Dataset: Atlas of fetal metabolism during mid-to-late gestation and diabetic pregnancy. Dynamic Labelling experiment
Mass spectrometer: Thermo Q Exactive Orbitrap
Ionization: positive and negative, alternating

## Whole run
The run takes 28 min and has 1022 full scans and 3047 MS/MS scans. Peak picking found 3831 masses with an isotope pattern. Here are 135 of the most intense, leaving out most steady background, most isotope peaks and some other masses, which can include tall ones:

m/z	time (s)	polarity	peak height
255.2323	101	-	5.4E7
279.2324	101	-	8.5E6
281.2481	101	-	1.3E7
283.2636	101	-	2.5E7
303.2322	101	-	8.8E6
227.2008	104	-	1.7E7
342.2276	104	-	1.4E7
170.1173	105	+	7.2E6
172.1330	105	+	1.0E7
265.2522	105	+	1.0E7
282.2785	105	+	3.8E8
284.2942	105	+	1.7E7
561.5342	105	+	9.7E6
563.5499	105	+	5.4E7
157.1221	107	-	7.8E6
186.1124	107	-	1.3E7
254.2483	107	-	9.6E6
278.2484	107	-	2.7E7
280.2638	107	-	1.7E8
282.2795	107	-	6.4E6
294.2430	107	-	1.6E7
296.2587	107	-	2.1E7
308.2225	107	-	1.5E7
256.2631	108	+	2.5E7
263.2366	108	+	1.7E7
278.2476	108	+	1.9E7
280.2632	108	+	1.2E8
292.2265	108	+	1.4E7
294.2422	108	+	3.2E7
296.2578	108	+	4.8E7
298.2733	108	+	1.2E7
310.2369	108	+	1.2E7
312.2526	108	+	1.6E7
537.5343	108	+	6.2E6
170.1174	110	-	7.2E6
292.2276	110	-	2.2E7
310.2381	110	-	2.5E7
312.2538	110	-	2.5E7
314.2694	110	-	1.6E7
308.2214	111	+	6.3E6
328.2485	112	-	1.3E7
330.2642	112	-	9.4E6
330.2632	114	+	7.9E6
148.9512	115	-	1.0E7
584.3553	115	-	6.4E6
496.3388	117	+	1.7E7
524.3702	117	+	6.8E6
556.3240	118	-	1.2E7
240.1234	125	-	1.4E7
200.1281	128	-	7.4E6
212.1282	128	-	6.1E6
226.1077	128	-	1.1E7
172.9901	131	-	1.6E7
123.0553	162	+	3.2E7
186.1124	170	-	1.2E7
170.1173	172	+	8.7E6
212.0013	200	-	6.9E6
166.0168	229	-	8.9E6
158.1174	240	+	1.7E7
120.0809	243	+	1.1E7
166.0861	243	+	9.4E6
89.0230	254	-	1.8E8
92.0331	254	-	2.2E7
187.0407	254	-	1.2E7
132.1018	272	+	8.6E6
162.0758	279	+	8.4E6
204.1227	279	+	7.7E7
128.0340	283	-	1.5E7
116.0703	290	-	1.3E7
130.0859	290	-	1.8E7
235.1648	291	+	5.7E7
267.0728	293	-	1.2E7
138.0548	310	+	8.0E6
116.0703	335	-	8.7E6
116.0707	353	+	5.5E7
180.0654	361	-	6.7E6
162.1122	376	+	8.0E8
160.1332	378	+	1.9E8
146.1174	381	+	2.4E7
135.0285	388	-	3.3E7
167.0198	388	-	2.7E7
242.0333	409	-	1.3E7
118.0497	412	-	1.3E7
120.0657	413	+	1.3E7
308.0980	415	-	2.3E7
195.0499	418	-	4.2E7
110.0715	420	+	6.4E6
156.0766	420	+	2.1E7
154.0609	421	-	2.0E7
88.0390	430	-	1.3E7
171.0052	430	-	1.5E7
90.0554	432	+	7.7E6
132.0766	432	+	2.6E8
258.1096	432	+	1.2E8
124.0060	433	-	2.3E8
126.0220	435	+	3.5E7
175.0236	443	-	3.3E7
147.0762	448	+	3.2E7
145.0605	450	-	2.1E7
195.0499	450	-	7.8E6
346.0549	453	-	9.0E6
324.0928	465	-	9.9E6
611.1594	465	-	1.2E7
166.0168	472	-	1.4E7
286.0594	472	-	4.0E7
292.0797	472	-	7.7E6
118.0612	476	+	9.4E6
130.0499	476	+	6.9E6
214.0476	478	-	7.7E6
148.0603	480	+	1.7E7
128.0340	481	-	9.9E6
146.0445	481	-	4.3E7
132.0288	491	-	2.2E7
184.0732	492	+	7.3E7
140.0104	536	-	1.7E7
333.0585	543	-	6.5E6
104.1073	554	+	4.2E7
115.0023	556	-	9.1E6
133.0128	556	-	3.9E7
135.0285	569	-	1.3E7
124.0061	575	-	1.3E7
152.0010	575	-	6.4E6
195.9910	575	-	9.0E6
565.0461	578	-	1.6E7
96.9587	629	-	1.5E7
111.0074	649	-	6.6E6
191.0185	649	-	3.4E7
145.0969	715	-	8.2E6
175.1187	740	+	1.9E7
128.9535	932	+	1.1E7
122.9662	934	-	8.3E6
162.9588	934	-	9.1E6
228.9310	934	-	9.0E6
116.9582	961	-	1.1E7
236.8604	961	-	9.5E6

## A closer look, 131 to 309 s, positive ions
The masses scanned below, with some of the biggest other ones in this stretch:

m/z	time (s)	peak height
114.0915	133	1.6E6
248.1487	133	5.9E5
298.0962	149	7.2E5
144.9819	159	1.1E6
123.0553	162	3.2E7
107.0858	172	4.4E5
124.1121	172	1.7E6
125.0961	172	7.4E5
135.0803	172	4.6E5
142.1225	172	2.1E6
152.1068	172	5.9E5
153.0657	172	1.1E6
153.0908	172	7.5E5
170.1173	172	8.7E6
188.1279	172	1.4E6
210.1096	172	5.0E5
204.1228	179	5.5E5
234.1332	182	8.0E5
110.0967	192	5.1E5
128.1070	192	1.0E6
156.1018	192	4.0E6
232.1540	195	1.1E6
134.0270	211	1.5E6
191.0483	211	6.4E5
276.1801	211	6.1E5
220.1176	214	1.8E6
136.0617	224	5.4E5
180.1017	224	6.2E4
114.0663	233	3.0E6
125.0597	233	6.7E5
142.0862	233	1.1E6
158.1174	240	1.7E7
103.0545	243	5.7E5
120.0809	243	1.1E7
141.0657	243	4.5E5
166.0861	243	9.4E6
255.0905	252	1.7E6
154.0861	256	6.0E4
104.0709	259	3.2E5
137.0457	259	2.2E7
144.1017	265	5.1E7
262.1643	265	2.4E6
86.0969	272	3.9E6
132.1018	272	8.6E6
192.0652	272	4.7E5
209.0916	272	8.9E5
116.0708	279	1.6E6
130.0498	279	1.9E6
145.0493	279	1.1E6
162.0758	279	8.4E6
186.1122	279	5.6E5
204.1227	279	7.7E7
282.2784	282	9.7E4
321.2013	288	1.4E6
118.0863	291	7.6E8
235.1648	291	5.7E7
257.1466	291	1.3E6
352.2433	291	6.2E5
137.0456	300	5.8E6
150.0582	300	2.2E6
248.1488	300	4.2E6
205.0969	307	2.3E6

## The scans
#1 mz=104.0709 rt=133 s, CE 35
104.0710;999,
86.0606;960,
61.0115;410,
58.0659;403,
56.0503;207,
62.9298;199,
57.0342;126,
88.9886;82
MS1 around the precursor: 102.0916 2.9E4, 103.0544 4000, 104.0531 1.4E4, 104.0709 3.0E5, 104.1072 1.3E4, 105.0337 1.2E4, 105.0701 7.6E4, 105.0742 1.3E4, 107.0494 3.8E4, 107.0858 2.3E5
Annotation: C4H10NO2+; most likely C4H9NO2 as [M+H]+. No structure assigned. Confidence 0.97.
Ranked candidates for C4H9NO2 [M+H]+: 3-aminoisobutanoic acid, CC(CN)C(=O)O, p=0.48; not listed, p=0.52
Peak formulas, by exact mass: m/z 56.0503 C3H6N+ loss of CH4O2; m/z 57.0342 C3H5O+ loss of CH5NO; m/z 58.0659 C3H8N+ loss of CH2O2; m/z 86.0606 C4H8NO+ loss of H2O; m/z 104.0710 precursor

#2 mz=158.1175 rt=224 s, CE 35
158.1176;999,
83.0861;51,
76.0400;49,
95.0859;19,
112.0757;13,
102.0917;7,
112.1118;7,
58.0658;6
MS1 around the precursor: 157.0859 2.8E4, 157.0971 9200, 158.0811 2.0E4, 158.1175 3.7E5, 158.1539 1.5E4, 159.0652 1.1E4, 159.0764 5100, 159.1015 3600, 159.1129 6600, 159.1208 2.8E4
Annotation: C8H16NO2+; most likely C8H15NO2 as [M+H]+. No structure assigned. Confidence 0.88.
Ranked candidates for C8H15NO2 [M+H]+: N-cyclohexylglycine, O=C(O)CNC1CCCCC1, p=0.36; not listed, p=0.64
Peak formulas, by exact mass: m/z 58.0658 C3H8N+; m/z 76.0400 C2H6NO2+ loss of C6H10; m/z 83.0861 C6H11+ loss of C2H5NO2; m/z 95.0859 C7H11+ loss of CH5NO2; m/z 102.0917 C5H12NO+ loss of C3H4O; m/z 112.0757 C6H10NO+ loss of C2H6O; m/z 112.1118 C7H14N+ loss of CH2O2; m/z 158.1176 precursor

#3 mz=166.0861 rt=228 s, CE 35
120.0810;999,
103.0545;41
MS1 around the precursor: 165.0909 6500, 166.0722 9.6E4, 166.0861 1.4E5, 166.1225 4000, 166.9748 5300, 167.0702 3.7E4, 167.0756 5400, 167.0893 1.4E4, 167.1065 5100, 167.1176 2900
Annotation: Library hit: Phenylalanine; C9H11NO2; [M+H]+; C(N)(Cc1ccccc1)C(=O)O.
Peak formulas, by exact mass: m/z 103.0545 C8H7+ loss of CH5NO2; m/z 120.0810 C8H10N+ loss of CH2O2

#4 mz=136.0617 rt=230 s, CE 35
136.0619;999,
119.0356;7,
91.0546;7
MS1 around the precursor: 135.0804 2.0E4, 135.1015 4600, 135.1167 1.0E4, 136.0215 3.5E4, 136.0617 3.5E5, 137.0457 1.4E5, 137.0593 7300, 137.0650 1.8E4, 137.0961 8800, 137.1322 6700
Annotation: Ion formula C5H6N5+; adduct and structure open. Confidence 1.00.
Peak formulas, by exact mass: m/z 119.0356 C5H3N4+ loss of NH3; m/z 136.0619 precursor

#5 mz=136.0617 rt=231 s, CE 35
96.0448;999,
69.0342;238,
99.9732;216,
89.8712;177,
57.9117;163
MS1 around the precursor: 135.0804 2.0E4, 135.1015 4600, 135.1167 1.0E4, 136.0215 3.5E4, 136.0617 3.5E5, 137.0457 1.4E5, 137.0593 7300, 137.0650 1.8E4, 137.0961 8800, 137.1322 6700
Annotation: Best ion formula, uncertain: C5H6N5+. Some main peaks are unassigned, so the spectrum may be mixed.

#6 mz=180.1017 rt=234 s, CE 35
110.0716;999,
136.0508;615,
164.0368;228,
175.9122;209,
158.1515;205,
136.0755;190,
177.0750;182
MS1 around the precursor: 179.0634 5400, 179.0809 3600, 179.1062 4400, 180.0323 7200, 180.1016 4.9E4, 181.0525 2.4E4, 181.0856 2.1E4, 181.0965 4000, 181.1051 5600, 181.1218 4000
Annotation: Best ion formula, uncertain: C10H14NO2+.

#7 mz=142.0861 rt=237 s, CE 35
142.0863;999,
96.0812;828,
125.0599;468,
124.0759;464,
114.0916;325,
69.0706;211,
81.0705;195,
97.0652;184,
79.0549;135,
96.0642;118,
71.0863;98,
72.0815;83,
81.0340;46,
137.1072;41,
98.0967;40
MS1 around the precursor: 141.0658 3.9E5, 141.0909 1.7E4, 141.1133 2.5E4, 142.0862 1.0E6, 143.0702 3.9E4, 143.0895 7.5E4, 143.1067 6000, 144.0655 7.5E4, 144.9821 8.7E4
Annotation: Ion formula C7H12NO2+; adduct and structure open. Confidence 1.00.
Peak formulas, by exact mass: m/z 69.0706 C5H9+ loss of C2H3NO2; m/z 71.0863 C5H11+ loss of C2HNO2; m/z 72.0815 C4H10N+ loss of C3H2O2; m/z 79.0549 C6H7+ loss of CH5NO2; m/z 81.0340 C5H5O+ loss of C2H7NO; m/z 81.0705 C6H9+ loss of CH3NO2; m/z 96.0812 C6H10N+ loss of CH2O2; m/z 97.0652 C6H9O+ loss of CH3NO; m/z 98.0967 C6H12N+ loss of CO2; m/z 114.0916 C6H12NO+ loss of CO; m/z 124.0759 C7H10NO+ loss of H2O; m/z 125.0599 C7H9O2+ loss of NH3; m/z 142.0863 precursor

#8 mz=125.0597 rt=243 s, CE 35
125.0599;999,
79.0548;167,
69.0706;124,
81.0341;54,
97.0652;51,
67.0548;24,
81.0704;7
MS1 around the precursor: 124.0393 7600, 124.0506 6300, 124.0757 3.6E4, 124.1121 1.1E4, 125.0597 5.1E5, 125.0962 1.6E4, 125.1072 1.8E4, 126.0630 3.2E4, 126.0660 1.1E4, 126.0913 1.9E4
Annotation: Comes out with scan 7, whose fragments include this mass, so it may be a piece formed before the scan. From this scan alone: Ion formula C7H9O2+; adduct and structure open. Confidence 1.00.
Peak formulas, by exact mass: m/z 67.0548 C5H7+ loss of C2H2O2; m/z 69.0706 C5H9+ loss of C2O2; m/z 79.0548 C6H7+ loss of CH2O2; m/z 81.0341 C5H5O+ loss of C2H4O; m/z 81.0704 C6H9+ loss of CO2; m/z 97.0652 C6H9O+ loss of CO; m/z 125.0599 precursor

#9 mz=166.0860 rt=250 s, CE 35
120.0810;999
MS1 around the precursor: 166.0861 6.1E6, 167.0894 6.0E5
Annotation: Phenylalanine, NC(Cc1ccccc1)C(=O)O; C9H11NO2, [M+H]+. No standard was run. Confidence 0.94.
Ranked candidates for C9H11NO2 [M+H]+: Phenylalanine, NC(Cc1ccccc1)C(=O)O, p=0.94; not listed, p=0.06
Peak formulas, by exact mass: m/z 120.0810 C8H10N+ phenylalanine immonium

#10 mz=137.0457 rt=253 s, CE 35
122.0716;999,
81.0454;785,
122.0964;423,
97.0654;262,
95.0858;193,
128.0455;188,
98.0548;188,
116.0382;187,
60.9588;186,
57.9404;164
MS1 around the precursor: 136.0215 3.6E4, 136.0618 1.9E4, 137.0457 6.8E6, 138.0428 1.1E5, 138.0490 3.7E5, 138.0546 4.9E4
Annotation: Best ion formula, uncertain: C5H5N4O+. Some main peaks are unassigned, so the spectrum may be mixed.

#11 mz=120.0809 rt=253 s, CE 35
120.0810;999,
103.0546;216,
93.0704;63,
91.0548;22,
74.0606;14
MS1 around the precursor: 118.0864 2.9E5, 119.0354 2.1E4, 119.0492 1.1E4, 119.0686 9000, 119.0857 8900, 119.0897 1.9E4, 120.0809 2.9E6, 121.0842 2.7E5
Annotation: Comes out with scan 9, which has this ion among its fragments, so it may be a piece broken off in the ion source. From this scan alone: Ion formula C8H10N+; adduct and structure open. May be an in-source fragment. Confidence 1.00.
Peak formulas, by exact mass: m/z 91.0548 C7H7+ loss of CH3N; m/z 93.0704 C7H9+ loss of HCN; m/z 103.0546 C8H7+ loss of NH3; m/z 120.0810 precursor

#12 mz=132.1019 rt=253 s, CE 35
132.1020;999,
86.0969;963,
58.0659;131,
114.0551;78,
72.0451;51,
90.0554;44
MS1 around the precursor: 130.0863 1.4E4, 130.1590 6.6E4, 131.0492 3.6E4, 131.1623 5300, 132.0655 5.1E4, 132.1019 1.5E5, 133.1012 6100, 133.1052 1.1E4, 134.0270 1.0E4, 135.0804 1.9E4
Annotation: Ion formula C6H14NO2+; adduct and structure open. Confidence 1.00.
Peak formulas, by exact mass: m/z 58.0659 C3H8N+ loss of C3H6O2; m/z 72.0451 C3H6NO+ loss of C3H8O; m/z 86.0969 C5H12N+ loss of CH2O2; m/z 90.0554 C3H8NO2+ loss of C3H6; m/z 132.1020 precursor

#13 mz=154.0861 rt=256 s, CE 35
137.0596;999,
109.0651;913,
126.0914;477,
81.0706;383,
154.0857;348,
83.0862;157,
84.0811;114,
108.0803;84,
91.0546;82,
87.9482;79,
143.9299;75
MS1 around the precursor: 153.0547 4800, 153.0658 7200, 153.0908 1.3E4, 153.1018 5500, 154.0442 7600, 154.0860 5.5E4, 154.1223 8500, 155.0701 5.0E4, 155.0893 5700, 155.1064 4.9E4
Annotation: Ion formula C8H12NO2+; adduct and structure open. Confidence 1.00.
Peak formulas, by exact mass: m/z 81.0706 C6H9+ loss of C2H3NO2; m/z 83.0862 C6H11+ loss of C2HNO2; m/z 84.0811 C5H10N+ loss of C3H2O2; m/z 91.0546 C7H7+ loss of CH5NO2; m/z 108.0803 C7H10N+ loss of CH2O2; m/z 109.0651 C7H9O+ loss of CH3NO; m/z 126.0914 C7H12NO+ loss of CO; m/z 137.0596 C8H9O2+ loss of NH3; m/z 154.0857 precursor

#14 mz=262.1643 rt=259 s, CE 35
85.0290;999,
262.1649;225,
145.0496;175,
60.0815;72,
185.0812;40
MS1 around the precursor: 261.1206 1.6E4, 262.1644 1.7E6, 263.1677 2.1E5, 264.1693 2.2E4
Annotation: acylcarnitine; CAR 5:0;O; C12H23NO5; [M+H]+.
Peak formulas, by exact mass: m/z 60.0815 C3H10N+; m/z 85.0290 C4H5O2+; m/z 145.0496 C6H9O4+; m/z 185.0812 C9H13O4+; m/z 262.1649 precursor

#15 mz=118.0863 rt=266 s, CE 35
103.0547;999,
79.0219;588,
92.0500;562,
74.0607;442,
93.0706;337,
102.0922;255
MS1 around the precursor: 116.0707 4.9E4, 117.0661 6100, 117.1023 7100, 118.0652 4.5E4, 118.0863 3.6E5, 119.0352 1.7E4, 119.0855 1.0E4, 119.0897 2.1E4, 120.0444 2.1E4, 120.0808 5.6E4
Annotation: Ion formula C5H12NO2+; adduct and structure open. A better scan would help confirm this. Some main peaks are unassigned, so the spectrum may be mixed.

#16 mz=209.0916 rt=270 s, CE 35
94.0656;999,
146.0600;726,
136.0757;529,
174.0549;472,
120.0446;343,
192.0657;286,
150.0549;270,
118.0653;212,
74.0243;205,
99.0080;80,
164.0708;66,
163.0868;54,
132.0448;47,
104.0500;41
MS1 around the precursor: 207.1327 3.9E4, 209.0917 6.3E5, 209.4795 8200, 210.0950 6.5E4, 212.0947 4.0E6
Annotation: [M+H]+, C10H12N2O3, Nc1ccccc1C(=O)CC(N)C(=O)O, Kynurenine [level 2].
Peak formulas, by exact mass: m/z 74.0243 C2H4NO2+; m/z 94.0656 C6H8N+; m/z 99.0080 C4H3O3+; m/z 104.0500 C7H6N+; m/z 118.0653 C8H8N+ loss of C2H5NO3; m/z 120.0446 C7H6NO+ loss of C3H7NO2; m/z 132.0448 C8H6NO+ loss of C2H7NO2; m/z 136.0757 C8H10NO+ loss of C2H3NO2; m/z 146.0600 C9H8NO+ loss of CH5NO2; m/z 150.0549 C8H8NO2+ loss of C2H5NO; m/z 163.0868 C9H11N2O+ loss of CH2O2; m/z 164.0708 C9H10NO2+ loss of CH3NO; m/z 174.0549 C10H8NO2+ loss of H2O + NH3; m/z 192.0657 C10H10NO3+ loss of NH3

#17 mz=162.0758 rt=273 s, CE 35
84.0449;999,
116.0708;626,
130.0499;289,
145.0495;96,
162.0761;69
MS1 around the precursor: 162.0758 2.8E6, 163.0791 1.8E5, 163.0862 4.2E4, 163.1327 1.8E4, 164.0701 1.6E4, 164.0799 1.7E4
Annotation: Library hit: Glutamic acid gamma methyl ester; C6H11NO4; [M+H]+; C(=O)(O)C(N)CCC(=O)OC.
Peak formulas, by exact mass: m/z 84.0449 C4H6NO+ loss of C2H6O3; m/z 116.0708 C5H10NO2+ loss of CH2O2; m/z 130.0499 C5H8NO3+ loss of CH4O; m/z 145.0495 C6H9O4+ loss of NH3; m/z 162.0761 precursor

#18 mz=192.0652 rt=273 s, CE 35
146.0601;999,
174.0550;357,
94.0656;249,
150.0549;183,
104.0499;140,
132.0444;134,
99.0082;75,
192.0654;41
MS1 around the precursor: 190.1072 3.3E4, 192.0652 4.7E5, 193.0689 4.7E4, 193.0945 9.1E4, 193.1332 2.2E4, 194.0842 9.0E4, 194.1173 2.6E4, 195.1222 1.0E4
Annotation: Comes out with scan 16, and together they fit one molecule, C10H12N2O3, as [M+H]+ there and [M+H-NH3]+ here. That would make the ion C10H10NO3+.
Peak formulas, by exact mass: m/z 94.0656 C6H8N+ loss of C4H2O3; m/z 99.0082 C4H3O3+ loss of C6H7N; m/z 104.0499 C7H6N+ loss of C3H4O3; m/z 132.0444 C8H6NO+ loss of C2H4O2; m/z 146.0601 C9H8NO+ loss of CH2O2; m/z 150.0549 C8H8NO2+ loss of C2H2O; m/z 174.0550 C10H8NO2+ loss of H2O; m/z 192.0654 precursor

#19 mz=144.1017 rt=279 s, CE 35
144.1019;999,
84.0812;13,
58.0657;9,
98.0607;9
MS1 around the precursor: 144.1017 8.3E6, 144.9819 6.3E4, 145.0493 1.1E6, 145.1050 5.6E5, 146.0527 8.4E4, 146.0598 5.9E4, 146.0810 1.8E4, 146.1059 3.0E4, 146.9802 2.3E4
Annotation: Ion formula C7H14NO2+; adduct and structure open. Confidence 1.00.
Peak formulas, by exact mass: m/z 58.0657 C3H8N+ loss of C4H6O2; m/z 84.0812 C5H10N+ loss of C2H4O2; m/z 98.0607 C5H8NO+ loss of C2H6O; m/z 144.1019 precursor

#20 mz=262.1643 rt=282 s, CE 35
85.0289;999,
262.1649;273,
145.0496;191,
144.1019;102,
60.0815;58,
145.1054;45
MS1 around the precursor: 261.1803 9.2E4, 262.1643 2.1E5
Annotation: CAR 5:0;O, C12H23NO5, [M+H]+; acylcarnitine by its class-specific fragments.
Peak formulas, by exact mass: m/z 60.0815 C3H10N+; m/z 85.0289 C4H5O2+; m/z 144.1019 C7H14NO2+; m/z 145.0496 C6H9O4+; m/z 262.1649 precursor

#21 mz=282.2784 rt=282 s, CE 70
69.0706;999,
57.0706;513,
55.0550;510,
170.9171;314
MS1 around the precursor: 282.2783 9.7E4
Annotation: Ion formula C18H36NO+; adduct and structure open. Confidence 1.00.
Peak formulas, by exact mass: m/z 55.0550 C4H7+; m/z 57.0706 C4H9+; m/z 69.0706 C5H9+

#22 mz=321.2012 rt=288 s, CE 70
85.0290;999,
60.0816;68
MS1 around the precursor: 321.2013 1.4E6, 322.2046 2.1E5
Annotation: Best formula C14H28N2O6 as [M+H]+; not identified further.
Peak formulas, by exact mass: m/z 60.0816 C3H10N+; m/z 85.0290 C4H5O2+

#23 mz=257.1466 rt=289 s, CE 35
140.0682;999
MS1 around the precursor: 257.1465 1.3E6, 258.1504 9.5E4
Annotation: This mass peaks at the same time as that of scan 15, and the two masses fit one molecule, C5H11NO2, as [M+H]+ there and [2M+Na]+ here. The ion is then C10H22N2NaO4+.
Peak formulas, by exact mass: m/z 140.0682 C5H11NNaO2+

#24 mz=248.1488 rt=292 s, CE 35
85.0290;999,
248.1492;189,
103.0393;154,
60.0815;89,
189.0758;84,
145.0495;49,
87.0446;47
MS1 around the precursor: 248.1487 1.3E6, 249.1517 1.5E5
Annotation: C11H21NO5, seen as [M+H]+: CAR 4:0;O.
Peak formulas, by exact mass: m/z 60.0815 C3H10N+; m/z 85.0290 C4H5O2+; m/z 103.0393 C4H7O3+; m/z 189.0758 C8H13O5+ loss of C3H9N; m/z 248.1492 precursor

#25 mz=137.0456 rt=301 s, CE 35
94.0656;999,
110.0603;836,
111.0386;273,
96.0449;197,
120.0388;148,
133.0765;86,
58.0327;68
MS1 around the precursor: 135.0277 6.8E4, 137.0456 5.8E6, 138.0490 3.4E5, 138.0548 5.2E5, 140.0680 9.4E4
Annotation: Ion formula C5H5N4O+; adduct and structure open. A better scan would help confirm this. Some main peaks are unassigned, so the spectrum may be mixed.

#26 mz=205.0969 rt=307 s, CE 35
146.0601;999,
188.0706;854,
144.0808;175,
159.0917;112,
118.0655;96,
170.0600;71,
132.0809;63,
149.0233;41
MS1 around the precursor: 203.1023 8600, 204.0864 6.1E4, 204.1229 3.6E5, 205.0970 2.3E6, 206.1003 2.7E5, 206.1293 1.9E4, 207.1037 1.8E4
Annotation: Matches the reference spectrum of Tryptophan. Formula C11H12N2O2, ion [M+H]+, structure NC(Cc1c[nH]c2ccccc12)C(=O)O. Alternative with the same formula: O=C(O)CNCc1c[nH]c2ccccc12.
Peak formulas, by exact mass: m/z 118.0655 C8H8N+ loss of C3H5NO2; m/z 132.0809 C9H10N+ loss of C2H3NO2; m/z 144.0808 C10H10N+ loss of CH3NO2; m/z 146.0601 C9H8NO+ loss of C2H5NO; m/z 159.0917 C10H11N2+ loss of CH2O2; m/z 170.0600 C11H8NO+ loss of H2O + NH3; m/z 188.0706 C11H10NO2+ loss of NH3

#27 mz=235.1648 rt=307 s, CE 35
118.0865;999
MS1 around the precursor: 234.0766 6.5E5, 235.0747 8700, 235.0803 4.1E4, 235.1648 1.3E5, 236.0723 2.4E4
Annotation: This mass peaks at the same time as that of scan 15, and the two masses fit one molecule, C5H11NO2, as [M+H]+ there and [2M+H]+ here. That would make the ion C10H23N2O4+.
Peak formulas, by exact mass: m/z 118.0865 C5H12NO2+

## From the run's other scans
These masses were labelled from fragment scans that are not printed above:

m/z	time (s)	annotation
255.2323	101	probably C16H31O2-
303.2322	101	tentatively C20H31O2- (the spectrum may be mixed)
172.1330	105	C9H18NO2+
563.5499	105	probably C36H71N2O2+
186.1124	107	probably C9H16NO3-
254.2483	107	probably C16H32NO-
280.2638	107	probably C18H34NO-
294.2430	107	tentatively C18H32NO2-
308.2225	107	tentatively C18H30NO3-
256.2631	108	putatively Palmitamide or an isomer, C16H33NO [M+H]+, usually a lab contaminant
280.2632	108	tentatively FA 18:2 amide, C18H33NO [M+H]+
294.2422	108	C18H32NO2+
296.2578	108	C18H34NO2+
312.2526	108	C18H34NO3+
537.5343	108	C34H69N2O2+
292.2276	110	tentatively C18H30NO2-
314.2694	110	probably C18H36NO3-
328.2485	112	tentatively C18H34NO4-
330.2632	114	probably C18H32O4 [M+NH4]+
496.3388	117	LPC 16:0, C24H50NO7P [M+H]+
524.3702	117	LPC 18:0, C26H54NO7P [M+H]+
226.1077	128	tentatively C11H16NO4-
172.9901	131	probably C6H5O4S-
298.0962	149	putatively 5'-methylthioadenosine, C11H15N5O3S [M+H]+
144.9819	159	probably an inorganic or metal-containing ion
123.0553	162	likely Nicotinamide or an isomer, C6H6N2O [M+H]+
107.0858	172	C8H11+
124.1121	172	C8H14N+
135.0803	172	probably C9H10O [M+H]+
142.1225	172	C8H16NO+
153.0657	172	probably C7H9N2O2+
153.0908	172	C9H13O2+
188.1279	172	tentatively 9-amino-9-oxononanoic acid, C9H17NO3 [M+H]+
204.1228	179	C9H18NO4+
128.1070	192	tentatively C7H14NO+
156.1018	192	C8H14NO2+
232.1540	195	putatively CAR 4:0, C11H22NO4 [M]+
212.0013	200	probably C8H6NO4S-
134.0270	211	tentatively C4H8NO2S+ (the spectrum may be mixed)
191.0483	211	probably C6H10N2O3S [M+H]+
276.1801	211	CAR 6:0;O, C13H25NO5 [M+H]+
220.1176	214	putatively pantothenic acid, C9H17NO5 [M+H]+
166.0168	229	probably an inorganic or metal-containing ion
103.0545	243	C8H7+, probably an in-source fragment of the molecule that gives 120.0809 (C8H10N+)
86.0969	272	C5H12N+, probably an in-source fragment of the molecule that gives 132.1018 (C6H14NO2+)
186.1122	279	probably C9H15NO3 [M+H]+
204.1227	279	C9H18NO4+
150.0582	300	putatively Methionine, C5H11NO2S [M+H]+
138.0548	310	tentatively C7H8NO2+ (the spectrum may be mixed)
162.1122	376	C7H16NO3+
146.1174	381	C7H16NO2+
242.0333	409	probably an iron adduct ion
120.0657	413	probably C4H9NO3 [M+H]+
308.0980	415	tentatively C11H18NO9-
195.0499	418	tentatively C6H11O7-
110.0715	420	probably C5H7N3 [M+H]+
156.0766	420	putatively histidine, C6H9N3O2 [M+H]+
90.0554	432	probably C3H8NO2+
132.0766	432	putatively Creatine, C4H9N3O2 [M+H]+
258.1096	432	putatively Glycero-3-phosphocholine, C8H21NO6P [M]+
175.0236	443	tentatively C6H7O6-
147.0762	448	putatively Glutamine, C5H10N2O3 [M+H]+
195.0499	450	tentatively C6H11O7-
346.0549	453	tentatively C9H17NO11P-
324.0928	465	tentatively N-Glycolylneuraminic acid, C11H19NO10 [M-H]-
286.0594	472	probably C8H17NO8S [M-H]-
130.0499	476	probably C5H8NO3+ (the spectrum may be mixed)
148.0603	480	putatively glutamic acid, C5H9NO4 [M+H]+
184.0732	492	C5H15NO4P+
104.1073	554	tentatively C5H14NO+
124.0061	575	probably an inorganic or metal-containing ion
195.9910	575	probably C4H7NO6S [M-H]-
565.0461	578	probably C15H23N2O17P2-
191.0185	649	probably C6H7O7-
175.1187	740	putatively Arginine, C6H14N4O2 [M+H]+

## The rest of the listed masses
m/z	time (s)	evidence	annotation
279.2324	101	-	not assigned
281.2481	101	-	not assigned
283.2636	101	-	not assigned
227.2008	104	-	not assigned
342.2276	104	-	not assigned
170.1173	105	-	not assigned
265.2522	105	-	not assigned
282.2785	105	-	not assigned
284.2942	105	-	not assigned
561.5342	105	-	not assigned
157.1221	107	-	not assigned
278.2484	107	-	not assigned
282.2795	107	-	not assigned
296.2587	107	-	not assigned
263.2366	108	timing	probably [M+H-NH3]+ of the molecule that gives 280.2632 (tentatively FA 18:2 amide)
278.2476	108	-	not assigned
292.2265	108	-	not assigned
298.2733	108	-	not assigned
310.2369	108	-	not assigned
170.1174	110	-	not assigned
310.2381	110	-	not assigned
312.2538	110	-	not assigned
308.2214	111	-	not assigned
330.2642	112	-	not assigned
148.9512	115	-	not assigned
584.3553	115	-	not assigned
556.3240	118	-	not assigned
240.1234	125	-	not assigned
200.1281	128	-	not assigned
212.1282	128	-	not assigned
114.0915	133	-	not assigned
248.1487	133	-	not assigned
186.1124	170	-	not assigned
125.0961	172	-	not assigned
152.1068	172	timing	probably [M+H-2H2O]+ of the molecule that gives 188.1279 (tentatively 9-amino-9-oxononanoic acid)
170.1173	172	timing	probably [M+H-H2O]+ of the molecule that gives 188.1279 (tentatively 9-amino-9-oxononanoic acid)
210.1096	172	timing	probably [M+Na]+ of the molecule that gives 188.1279 (tentatively 9-amino-9-oxononanoic acid)
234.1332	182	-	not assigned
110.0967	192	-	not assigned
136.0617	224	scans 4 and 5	C5H6N5+
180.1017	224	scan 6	tentatively C10H14NO2+
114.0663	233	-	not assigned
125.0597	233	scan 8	C7H9O2+
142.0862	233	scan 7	C7H12NO2+
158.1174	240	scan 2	probably C8H15NO2 [M+H]+
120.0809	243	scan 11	C8H10N+
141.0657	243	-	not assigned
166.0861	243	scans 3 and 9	putatively Phenylalanine, C9H11NO2 [M+H]+
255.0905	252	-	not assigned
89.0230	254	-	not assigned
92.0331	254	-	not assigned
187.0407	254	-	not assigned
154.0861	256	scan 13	C8H12NO2+
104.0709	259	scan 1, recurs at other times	probably C4H9NO2 [M+H]+ (perhaps background, or a peak's tail)
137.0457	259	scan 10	tentatively C5H5N4O+ (the spectrum may be mixed)
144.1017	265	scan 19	C7H14NO2+
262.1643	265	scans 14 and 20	CAR 5:0;O, C12H23NO5 [M+H]+
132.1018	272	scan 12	C6H14NO2+
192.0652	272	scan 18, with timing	probably [M+H-NH3]+ of the molecule that gives 209.0916 (putatively Kynurenine)
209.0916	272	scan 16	putatively Kynurenine, C10H12N2O3 [M+H]+
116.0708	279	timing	probably an in-source fragment of the molecule that gives 162.0758 (putatively Glutamic acid gamma methyl ester)
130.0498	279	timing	probably an in-source fragment of the molecule that gives 162.0758 (putatively Glutamic acid gamma methyl ester)
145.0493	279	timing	probably [M+H-NH3]+ of the molecule that gives 162.0758 (putatively Glutamic acid gamma methyl ester)
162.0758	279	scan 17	putatively Glutamic acid gamma methyl ester, C6H11NO4 [M+H]+
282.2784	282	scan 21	C18H36NO+
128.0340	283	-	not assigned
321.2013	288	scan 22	probably C14H28N2O6 [M+H]+
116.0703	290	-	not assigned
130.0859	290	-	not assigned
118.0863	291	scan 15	probably C5H12NO2+ (the spectrum may be mixed), which with 235.1648 and 257.1466 fits [M+H]+ of C5H11NO2
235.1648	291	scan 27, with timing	probably [2M+H]+ of the molecule that gives 118.0863 (C5H11NO2)
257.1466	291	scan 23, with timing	probably [2M+Na]+ of the molecule that gives 118.0863 (C5H11NO2)
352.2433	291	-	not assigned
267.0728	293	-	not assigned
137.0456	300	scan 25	probably C5H5N4O+ (the spectrum may be mixed)
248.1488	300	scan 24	putatively CAR 4:0;O, C11H21NO5 [M+H]+
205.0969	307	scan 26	putatively Tryptophan or an isomer, C11H12N2O2 [M+H]+
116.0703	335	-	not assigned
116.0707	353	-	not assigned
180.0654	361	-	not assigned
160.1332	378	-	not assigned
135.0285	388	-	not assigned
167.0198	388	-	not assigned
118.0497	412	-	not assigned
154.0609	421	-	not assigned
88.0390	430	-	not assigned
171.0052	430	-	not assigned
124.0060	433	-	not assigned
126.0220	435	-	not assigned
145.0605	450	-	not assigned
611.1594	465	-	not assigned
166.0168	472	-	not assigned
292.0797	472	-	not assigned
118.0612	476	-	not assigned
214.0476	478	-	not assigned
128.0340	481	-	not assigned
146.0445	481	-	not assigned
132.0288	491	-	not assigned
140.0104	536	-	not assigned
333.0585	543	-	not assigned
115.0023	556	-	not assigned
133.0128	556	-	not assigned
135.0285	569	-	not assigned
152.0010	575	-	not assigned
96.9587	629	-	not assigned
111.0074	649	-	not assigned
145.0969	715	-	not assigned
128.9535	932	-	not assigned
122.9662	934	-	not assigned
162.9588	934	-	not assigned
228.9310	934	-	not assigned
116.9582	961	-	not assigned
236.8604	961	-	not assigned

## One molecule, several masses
- At 108 s, 2 masses probably come from one molecule, tentatively FA 18:2 amide (C18H33NO): 280.2632 [M+H]+ and 263.2366 [M+H-NH3]+.
- At 172 s, 4 masses probably come from one molecule, tentatively 9-amino-9-oxononanoic acid (C9H17NO3): 188.1279 [M+H]+, 210.1096 [M+Na]+, 170.1173 [M+H-H2O]+ and 152.1068 [M+H-2H2O]+.
- At 272 s, 2 masses probably come from one molecule, putatively Kynurenine (C10H12N2O3): 209.0916 [M+H]+ and 192.0652 [M+H-NH3]+.
- At 279 s, 4 masses probably come from one molecule, putatively Glutamic acid gamma methyl ester (C6H11NO4): 162.0758 [M+H]+, 145.0493 [M+H-NH3]+, 116.0708 fragment and 130.0498 fragment.
- At 291 s, 3 masses probably come from one molecule, C5H11NO2: 118.0863 [M+H]+, 235.1648 [2M+H]+ and 257.1466 [2M+Na]+.